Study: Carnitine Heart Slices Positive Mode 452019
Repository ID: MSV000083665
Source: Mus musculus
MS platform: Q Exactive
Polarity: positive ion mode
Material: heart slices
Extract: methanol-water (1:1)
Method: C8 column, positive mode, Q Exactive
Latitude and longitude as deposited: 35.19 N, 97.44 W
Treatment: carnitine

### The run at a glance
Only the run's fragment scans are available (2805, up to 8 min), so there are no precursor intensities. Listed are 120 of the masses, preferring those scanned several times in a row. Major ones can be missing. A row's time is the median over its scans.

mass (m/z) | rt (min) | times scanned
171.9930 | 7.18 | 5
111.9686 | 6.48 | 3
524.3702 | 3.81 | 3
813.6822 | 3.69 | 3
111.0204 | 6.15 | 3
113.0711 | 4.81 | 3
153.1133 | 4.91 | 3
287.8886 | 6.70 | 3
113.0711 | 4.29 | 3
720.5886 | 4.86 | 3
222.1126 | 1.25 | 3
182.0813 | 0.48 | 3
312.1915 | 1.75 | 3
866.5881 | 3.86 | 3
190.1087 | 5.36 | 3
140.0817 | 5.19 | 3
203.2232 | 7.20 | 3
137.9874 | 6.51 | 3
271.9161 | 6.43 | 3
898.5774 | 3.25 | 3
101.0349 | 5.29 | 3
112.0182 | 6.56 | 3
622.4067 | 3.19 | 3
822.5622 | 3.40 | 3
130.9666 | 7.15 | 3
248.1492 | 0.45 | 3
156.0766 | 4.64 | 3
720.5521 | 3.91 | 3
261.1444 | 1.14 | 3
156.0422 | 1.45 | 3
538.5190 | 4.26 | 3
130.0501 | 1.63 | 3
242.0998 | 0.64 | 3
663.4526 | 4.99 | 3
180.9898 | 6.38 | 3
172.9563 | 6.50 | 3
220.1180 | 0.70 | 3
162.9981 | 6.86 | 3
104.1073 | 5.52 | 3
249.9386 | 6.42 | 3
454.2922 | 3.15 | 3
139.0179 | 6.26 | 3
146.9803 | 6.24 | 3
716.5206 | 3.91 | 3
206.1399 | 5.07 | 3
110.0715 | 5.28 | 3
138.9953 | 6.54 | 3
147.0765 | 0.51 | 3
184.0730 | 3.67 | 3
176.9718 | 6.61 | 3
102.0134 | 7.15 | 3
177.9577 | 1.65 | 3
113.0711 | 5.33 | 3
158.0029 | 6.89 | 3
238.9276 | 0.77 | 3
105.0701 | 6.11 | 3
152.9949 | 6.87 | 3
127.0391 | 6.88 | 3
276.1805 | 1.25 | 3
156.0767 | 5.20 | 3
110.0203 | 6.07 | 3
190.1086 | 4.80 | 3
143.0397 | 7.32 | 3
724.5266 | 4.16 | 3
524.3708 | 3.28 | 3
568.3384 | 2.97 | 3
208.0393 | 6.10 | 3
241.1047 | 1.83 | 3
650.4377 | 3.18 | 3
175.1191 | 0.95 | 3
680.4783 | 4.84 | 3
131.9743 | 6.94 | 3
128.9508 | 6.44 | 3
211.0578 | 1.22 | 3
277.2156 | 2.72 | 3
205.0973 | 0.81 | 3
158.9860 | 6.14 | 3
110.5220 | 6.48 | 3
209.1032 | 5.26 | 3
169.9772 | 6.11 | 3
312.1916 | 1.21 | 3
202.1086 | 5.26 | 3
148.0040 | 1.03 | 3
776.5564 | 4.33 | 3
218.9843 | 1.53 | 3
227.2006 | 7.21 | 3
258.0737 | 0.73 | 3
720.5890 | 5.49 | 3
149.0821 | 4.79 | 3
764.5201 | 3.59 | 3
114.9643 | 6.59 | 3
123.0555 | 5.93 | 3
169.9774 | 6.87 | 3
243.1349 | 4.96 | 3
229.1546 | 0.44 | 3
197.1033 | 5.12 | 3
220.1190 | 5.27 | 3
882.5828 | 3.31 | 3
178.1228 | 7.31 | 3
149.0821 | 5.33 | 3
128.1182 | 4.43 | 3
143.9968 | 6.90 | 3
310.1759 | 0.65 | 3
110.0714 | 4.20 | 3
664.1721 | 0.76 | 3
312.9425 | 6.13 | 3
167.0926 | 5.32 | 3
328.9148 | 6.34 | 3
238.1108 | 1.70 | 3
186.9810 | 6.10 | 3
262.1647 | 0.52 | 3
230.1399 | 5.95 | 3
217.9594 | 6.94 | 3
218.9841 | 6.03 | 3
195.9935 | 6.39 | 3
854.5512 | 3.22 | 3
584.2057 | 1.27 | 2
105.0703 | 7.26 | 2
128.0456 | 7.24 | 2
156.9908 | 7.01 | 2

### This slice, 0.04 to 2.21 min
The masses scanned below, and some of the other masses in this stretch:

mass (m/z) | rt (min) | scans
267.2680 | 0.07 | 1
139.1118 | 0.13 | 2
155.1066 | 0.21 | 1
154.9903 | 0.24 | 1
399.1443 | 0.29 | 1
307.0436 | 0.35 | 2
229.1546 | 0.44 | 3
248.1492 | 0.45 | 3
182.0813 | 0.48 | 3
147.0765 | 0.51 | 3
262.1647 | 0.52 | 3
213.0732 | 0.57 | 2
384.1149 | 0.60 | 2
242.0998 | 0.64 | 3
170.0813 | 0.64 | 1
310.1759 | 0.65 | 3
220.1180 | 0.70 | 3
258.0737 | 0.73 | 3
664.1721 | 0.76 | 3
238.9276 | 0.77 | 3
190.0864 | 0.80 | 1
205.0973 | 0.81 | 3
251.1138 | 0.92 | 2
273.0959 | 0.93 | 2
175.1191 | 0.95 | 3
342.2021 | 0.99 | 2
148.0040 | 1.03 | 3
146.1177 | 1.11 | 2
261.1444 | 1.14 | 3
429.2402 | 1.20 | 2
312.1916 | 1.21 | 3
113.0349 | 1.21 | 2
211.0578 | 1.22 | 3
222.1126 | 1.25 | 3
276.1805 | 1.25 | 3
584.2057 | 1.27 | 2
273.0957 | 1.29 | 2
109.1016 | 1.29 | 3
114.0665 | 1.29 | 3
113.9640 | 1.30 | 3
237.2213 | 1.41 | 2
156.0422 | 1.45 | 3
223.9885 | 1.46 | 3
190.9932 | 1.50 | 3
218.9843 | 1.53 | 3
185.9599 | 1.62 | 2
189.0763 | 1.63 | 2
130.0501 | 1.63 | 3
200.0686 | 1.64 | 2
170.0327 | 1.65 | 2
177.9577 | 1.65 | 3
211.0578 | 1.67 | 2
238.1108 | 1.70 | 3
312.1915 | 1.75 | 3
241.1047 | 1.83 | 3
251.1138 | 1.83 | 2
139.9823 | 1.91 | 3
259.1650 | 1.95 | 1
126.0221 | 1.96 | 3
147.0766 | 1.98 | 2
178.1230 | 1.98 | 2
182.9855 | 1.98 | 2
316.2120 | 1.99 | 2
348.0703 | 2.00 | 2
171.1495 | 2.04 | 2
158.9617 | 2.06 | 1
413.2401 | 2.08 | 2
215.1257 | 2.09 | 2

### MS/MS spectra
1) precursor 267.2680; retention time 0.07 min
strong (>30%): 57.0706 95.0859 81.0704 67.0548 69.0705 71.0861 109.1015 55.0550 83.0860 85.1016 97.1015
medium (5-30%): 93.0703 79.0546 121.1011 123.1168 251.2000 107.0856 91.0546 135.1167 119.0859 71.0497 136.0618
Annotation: The ion is C18H35O+. Confidence 1.00.
Assigned peaks:
  135.1167 = C10H15+
  123.1168 = C9H15+
  121.1011 = C9H13+
  109.1015 = C8H13+
  107.0856 = C8H11+
  97.1015 = C7H13+
  95.0859 = C7H11+
  93.0703 = C7H9+
  85.1016 = C6H13+
  83.0860 = C6H11+
  81.0704 = C6H9+
  79.0546 = C6H7+
  71.0861 = C5H11+
  71.0497 = C4H7O+
  69.0705 = C5H9+
  67.0548 = C5H7+
  57.0706 = C4H9+
  55.0550 = C4H7+

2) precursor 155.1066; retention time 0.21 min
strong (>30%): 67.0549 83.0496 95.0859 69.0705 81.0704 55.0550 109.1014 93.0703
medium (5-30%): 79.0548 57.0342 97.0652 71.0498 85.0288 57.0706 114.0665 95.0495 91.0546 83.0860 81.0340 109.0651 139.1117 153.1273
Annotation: Ion C9H15O2+, likely [M+H]+ of C9H14O2; structure open. Confidence 0.82.
Assigned peaks:
  109.1014 = C8H13+ (CH2O2 lost)
  109.0651 = C7H9O+ (C2H6O lost)
  97.0652 = C6H9O+ (C3H6O lost)
  95.0859 = C7H11+ (C2H4O2 lost)
  95.0495 = C6H7O+ (C3H8O lost)
  93.0703 = C7H9+ (C2H6O2 lost)
  91.0546 = C7H7+
  85.0288 = C4H5O2+ (C5H10 lost)
  83.0860 = C6H11+ (C3H4O2 lost)
  83.0496 = C5H7O+ (C4H8O lost)
  81.0704 = C6H9+ (C3H6O2 lost)
  81.0340 = C5H5O+ (C4H10O lost)
  79.0548 = C6H7+ (C3H8O2 lost)
  71.0498 = C4H7O+ (C5H8O lost)
  69.0705 = C5H9+ (C4H6O2 lost)
  67.0549 = C5H7+ (C4H8O2 lost)
  57.0706 = C4H9+ (C5H6O2 lost)
  57.0342 = C3H5O+ (C6H10O lost)
  55.0550 = C4H7+

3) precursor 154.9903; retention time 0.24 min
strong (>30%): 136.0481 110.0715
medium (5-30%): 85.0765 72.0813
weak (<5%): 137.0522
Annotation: Likely inorganic or metal-containing ion. A better scan would help confirm this. Confidence 0.75.

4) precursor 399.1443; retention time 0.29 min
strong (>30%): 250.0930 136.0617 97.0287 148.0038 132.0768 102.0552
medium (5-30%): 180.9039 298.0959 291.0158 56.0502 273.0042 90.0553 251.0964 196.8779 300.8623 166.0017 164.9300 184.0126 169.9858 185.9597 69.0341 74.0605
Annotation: Formula C15H23N6O5S, ion [M]+. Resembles S-adenosyl-L-methionine (C[S+](CCC(N)C(=O)O)CC1OC(n2cnc3c(N)ncnc32)C(O)C1O) but not peak for peak; possibly an isomer.
Assigned peaks:
  250.0930 = C10H12N5O3+
  102.0552 = C4H8NO2+
  97.0287 = C5H5O2+
  74.0605 = C3H8NO+
  69.0341 = C4H5O+
  56.0502 = C3H6N+

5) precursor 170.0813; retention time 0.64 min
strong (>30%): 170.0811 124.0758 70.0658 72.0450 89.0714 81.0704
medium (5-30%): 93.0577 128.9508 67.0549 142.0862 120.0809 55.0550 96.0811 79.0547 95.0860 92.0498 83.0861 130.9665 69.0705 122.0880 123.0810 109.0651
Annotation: The ion is C8H12NO3+. Confidence 0.94.
Assigned peaks:
  170.0811 = C8H12NO3+ (precursor)
  142.0862 = C7H12NO2+ (CO lost)
  124.0758 = C7H10NO+ (CH2O2 lost)
  109.0651 = C7H9O+ (CH3NO2 lost)
  96.0811 = C6H10N+ (C2H2O3 lost)
  95.0860 = C7H11+ (CHNO3 lost)
  93.0577 = C6H7N+•
  92.0498 = C6H6N+ (C2H6O3 lost)
  83.0861 = C6H11+ (C2HNO3 lost)
  81.0704 = C6H9+ (C2H3NO3 lost)
  79.0547 = C6H7+ (C2H5NO3 lost)
  72.0450 = C3H6NO+ (C5H6O2 lost)
  70.0658 = C4H8N+
  69.0705 = C5H9+
  67.0549 = C5H7+
  55.0550 = C4H7+

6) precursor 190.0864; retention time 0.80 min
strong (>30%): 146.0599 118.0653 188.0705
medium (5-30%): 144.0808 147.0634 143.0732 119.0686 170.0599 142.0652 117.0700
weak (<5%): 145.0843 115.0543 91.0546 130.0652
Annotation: Ion C11H12NO2+, likely [M+H]+ of C11H11NO2; structure open. Confidence 0.72.
Chance of each structure for C11H11NO2 [M+H]+:
  Indole-3-propionic acid, O=C(O)CCc1c[nH]c2ccccc12, p=8%
  2-hydroxy-3-(1H-indol-3-yl)propanal, O=CC(O)Cc1c[nH]c2ccccc12, p=7%
  1-(1H-indol-3-yl)ethyl formate, CC(OC=O)c1c[nH]c2ccccc12, p=3%
  other, p=82%
Assigned peaks:
  146.0599 = C9H8NO+ (C2H4O lost)
  144.0808 = C10H10N+ (CH2O2 lost)
  142.0652 = C10H8N+ (CH4O2 lost)
  130.0652 = C9H8N+ (C2H4O2 lost)
  118.0653 = C8H8N+ (C3H4O2 lost)
  117.0700 = C9H9+ (C2H3NO2 lost)
  115.0543 = C9H7+ (C2H5NO2 lost)
  91.0546 = C7H7+ (C4H5NO2 lost)

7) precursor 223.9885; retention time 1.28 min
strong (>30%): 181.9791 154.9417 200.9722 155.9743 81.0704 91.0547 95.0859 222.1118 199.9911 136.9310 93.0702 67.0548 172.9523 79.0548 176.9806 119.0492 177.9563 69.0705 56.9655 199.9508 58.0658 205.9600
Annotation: Likely inorganic or metal-containing ion. A better scan would help confirm this. Confidence 0.78.

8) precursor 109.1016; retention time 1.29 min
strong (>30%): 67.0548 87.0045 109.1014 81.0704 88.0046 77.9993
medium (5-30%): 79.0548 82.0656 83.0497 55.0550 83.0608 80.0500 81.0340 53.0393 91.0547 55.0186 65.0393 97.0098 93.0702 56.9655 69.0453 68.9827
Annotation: Best ion formula, uncertain: C8H13+. A better scan would help confirm this.

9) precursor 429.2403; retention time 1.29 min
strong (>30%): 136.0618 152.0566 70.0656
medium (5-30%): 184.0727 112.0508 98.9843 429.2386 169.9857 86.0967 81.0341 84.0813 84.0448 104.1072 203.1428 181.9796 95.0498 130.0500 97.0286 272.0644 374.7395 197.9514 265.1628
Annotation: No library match. No formula scored well. By mass alone: 130.0500 C5H8NO3+, 112.0508 C4H6N3O+, 104.1072 C5H14NO+, 97.0286 C5H5O2+, 95.0498 C6H7O+, 86.0967 C5H12N+, 84.0813 C5H10N+, 84.0448 C4H6NO+, 81.0341 C5H5O+, 70.0656 C4H8N+.

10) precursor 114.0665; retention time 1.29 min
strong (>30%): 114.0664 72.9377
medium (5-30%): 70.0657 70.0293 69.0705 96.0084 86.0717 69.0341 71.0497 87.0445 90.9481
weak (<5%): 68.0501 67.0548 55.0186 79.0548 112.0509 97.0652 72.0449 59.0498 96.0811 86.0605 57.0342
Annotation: Best ion formula, uncertain: C4H8N3O+. A better scan would help confirm this.

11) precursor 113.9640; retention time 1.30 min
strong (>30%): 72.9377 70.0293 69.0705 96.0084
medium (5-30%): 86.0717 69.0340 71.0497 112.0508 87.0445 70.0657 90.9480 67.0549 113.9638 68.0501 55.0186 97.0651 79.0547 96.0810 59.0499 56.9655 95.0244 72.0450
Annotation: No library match. No formula scored well.

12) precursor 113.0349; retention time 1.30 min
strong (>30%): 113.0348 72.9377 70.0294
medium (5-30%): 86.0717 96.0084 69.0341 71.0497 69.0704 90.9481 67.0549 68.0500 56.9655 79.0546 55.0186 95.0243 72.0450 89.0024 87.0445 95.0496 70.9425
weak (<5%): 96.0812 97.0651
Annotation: The ion is C4H5N2O2+.

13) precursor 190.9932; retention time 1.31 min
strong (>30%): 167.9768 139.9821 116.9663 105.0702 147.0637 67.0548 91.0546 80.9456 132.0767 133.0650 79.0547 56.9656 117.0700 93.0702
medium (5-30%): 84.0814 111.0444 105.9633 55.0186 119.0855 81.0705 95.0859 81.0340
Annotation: Likely inorganic or metal-containing ion. A better scan would help confirm this. Confidence 0.78.

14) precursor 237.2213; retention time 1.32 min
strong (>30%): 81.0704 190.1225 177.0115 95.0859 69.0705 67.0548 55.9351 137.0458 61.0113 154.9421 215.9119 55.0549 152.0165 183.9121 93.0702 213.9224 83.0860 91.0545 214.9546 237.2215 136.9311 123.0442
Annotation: Ion C16H29O+, likely [M+H]+ of C16H28O; structure open. Much of the strong signal is not assigned to this ion.

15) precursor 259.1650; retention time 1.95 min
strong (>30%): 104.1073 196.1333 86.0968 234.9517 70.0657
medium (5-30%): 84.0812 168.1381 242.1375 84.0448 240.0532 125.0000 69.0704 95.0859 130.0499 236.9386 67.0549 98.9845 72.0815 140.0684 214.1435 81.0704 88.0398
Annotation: Best ion formula, uncertain: C12H23N2O4+. Confidence 0.77. Likely class: Carboxylic acids and derivatives.
Assigned peaks:
  214.1435 = C11H20NO3+ (CH3NO lost)
  196.1333 = C11H18NO2+ (CH5NO2 lost)
  168.1381 = C10H18NO+ (C2H5NO3 lost)
  130.0499 = C5H8NO3+
  104.1073 = C5H14NO+
  95.0859 = C7H11+
  88.0398 = C3H6NO2+
  86.0968 = C5H12N+
  84.0812 = C5H10N+
  84.0448 = C4H6NO+
  81.0704 = C6H9+
  72.0815 = C4H10N+
  70.0657 = C4H8N+
  69.0704 = C5H9+
  67.0549 = C5H7+

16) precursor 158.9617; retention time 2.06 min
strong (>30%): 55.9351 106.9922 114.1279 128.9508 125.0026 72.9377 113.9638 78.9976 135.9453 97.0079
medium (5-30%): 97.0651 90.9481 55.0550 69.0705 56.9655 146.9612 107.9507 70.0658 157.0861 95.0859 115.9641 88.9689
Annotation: Likely salt cluster ion. Confidence 0.80.

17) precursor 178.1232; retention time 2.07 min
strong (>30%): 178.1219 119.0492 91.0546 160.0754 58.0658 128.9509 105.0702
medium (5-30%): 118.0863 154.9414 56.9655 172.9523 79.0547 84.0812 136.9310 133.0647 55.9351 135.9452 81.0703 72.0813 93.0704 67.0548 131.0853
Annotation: Best ion formula, uncertain: C11H16NO+. A better scan would help confirm this. Confidence 0.82.
Assigned peaks:
  178.1219 = C11H16NO+ (precursor)
  133.0647 = C9H9O+ (C2H7N lost)
  131.0853 = C10H11+ (CH5NO lost)
  119.0492 = C8H7O+ (C3H9N lost)
  105.0702 = C8H9+ (C3H7NO lost)
  93.0704 = C7H9+ (C4H7NO lost)
  91.0546 = C7H7+ (C4H9NO lost)
  84.0812 = C5H10N+ (C6H6O lost)
  81.0703 = C6H9+ (C5H7NO lost)
  79.0547 = C6H7+ (C5H9NO lost)
  72.0813 = C4H10N+
  67.0548 = C5H7+
  58.0658 = C3H8N+

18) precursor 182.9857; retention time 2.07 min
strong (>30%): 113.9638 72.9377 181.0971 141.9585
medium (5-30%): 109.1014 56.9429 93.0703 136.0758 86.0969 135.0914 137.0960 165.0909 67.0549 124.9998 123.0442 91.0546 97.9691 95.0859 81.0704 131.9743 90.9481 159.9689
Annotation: Reads as iron adduct ion (FeC5H7N2O2+). A better scan would help confirm this. Confidence 0.90.

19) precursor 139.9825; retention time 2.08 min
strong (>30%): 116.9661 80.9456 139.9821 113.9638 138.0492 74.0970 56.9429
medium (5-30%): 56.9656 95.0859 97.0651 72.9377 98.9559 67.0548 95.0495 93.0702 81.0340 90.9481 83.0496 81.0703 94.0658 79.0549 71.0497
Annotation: Likely inorganic or metal-containing ion. Confidence 0.80.

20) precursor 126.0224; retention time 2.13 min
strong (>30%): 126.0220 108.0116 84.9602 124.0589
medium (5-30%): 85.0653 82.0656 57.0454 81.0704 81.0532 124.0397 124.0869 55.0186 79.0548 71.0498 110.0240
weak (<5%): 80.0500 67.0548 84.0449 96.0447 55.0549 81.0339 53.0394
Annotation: Best structure, with high confidence: Taurine, NCCS(=O)(=O)O (C2H7NO3S, [M+H]+).

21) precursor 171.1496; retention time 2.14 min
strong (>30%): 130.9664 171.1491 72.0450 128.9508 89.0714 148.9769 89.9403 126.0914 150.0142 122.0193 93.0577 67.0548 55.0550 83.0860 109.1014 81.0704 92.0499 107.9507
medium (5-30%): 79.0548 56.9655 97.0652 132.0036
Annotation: Best ion formula, uncertain: C9H19N2O+. The call may need more than this one scan. Confidence 0.50.
Assigned peaks:
  171.1491 = C9H19N2O+ (precursor)
  126.0914 = C7H12NO+ (C2H7N lost)
  109.1014 = C8H13+ (CH6N2O lost)
  97.0652 = C6H9O+ (C3H10N2 lost)
  93.0577 = C6H7N+•
  92.0499 = C6H6N+
  89.0714 = C3H9N2O+ (C6H10 lost)
  83.0860 = C6H11+ (C3H8N2O lost)
  81.0704 = C6H9+ (C3H10N2O lost)
  79.0548 = C6H7+
  72.0450 = C3H6NO+ (C6H13N lost)
  67.0548 = C5H7+
  55.0550 = C4H7+

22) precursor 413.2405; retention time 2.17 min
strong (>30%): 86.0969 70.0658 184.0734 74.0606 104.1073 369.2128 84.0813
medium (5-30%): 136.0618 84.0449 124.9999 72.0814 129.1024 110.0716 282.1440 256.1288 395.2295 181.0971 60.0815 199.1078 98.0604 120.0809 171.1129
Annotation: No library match. No formula scored well. By mass alone: 120.0809 C8H10N+, 110.0716 C5H8N3+, 104.1073 C5H14NO+, 98.0604 C5H8NO+, 86.0969 C5H12N+, 84.0813 C5H10N+, 84.0449 C4H6NO+, 74.0606 C3H8NO+, 72.0814 C4H10N+, 70.0658 C4H8N+, 60.0815 C3H10N+.

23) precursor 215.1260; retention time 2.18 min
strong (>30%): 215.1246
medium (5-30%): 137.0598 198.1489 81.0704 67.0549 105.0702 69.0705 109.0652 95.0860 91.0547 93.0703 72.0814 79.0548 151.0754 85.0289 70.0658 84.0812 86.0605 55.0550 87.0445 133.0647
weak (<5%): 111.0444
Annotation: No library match. No formula scored well. By mass alone: 84.0812 C5H10N+, 72.0814 C4H10N+, 70.0658 C4H8N+.

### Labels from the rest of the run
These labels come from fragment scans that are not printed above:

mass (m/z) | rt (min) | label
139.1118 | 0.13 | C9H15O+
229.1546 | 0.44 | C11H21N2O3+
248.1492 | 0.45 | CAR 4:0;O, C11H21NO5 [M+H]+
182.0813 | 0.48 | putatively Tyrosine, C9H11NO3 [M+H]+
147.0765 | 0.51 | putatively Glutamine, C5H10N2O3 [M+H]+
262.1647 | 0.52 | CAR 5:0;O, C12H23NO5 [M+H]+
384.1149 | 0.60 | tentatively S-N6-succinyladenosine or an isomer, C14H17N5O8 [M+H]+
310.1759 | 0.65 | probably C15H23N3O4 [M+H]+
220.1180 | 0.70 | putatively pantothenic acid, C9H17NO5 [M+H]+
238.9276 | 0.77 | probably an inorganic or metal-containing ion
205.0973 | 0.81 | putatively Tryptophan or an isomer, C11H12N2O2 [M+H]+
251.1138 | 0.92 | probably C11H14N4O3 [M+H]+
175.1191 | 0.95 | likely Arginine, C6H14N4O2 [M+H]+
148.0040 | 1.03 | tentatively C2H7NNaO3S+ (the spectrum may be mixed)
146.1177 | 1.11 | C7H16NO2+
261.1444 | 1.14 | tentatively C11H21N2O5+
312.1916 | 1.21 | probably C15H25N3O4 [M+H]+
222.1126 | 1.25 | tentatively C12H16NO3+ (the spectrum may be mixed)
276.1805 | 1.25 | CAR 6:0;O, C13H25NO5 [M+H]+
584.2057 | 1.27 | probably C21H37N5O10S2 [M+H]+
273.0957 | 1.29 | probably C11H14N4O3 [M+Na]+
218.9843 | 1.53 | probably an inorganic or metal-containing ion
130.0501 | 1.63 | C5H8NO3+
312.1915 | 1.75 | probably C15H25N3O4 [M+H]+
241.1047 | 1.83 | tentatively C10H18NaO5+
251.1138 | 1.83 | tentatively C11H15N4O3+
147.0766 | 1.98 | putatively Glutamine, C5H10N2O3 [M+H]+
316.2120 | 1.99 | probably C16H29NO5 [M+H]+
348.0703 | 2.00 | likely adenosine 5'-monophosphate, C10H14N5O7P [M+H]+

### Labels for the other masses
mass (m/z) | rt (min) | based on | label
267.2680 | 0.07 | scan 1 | C18H35O+
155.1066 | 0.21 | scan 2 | probably C9H14O2 [M+H]+
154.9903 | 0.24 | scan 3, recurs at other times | probably an inorganic or metal-containing ion (perhaps background, or a peak's tail)
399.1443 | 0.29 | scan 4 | tentatively S-adenosyl-L-methionine or an isomer, C15H23N6O5S [M]+
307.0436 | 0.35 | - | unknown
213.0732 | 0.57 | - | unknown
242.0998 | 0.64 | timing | probably [M+Na]+ of the molecule that gives 220.1180 (putatively pantothenic acid)
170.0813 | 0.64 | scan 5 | C8H12NO3+
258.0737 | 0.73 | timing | probably [M+K]+ of the molecule that gives 220.1180 (putatively pantothenic acid)
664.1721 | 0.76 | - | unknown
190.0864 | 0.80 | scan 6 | probably C11H11NO2 [M+H]+
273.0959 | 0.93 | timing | probably [M+Na]+ of the molecule that gives 251.1138 (C11H14N4O3)
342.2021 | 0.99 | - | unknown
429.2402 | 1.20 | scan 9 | unknown
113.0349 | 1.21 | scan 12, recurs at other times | probably C4H5N2O2+ (perhaps background, or a peak's tail)
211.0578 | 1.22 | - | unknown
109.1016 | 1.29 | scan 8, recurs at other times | tentatively C8H13+ (perhaps background, or a peak's tail)
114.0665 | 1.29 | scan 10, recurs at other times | tentatively C4H8N3O+ (perhaps background, or a peak's tail)
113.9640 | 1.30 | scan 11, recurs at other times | unknown (perhaps background, or a peak's tail)
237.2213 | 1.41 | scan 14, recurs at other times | probably C16H28O [M+H]+ (the spectrum may be mixed) (perhaps background, or a peak's tail)
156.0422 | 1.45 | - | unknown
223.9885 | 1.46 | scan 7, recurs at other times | probably an inorganic or metal-containing ion (perhaps background, or a peak's tail)
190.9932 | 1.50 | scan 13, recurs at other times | probably an inorganic or metal-containing ion (perhaps background, or a peak's tail)
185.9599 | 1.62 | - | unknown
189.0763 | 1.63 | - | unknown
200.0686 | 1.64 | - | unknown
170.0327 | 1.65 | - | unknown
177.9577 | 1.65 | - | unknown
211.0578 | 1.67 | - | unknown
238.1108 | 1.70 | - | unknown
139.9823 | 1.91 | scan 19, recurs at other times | probably an inorganic or metal-containing ion (perhaps background, or a peak's tail)
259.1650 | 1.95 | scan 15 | tentatively C12H23N2O4+
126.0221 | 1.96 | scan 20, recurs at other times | likely Taurine, C2H7NO3S [M+H]+ (perhaps background, or a peak's tail)
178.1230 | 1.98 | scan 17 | tentatively C11H16NO+
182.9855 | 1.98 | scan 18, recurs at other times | probably an iron adduct ion (perhaps background, or a peak's tail)
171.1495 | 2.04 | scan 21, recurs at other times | tentatively C9H19N2O+ (perhaps background, or a peak's tail)
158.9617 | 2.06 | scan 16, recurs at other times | probably a salt cluster ion (perhaps background, or a peak's tail)
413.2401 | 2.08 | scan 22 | unknown
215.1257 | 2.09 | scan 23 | unknown

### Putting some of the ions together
- At 0.70 min, 3 masses probably come from one molecule, putatively pantothenic acid (C9H17NO5): 220.1180 [M+H]+, 242.0998 [M+Na]+ and 258.0737 [M+K]+.
- At 0.92 min, 2 masses probably come from one molecule, C11H14N4O3: 251.1138 [M+H]+ and 273.0959 [M+Na]+.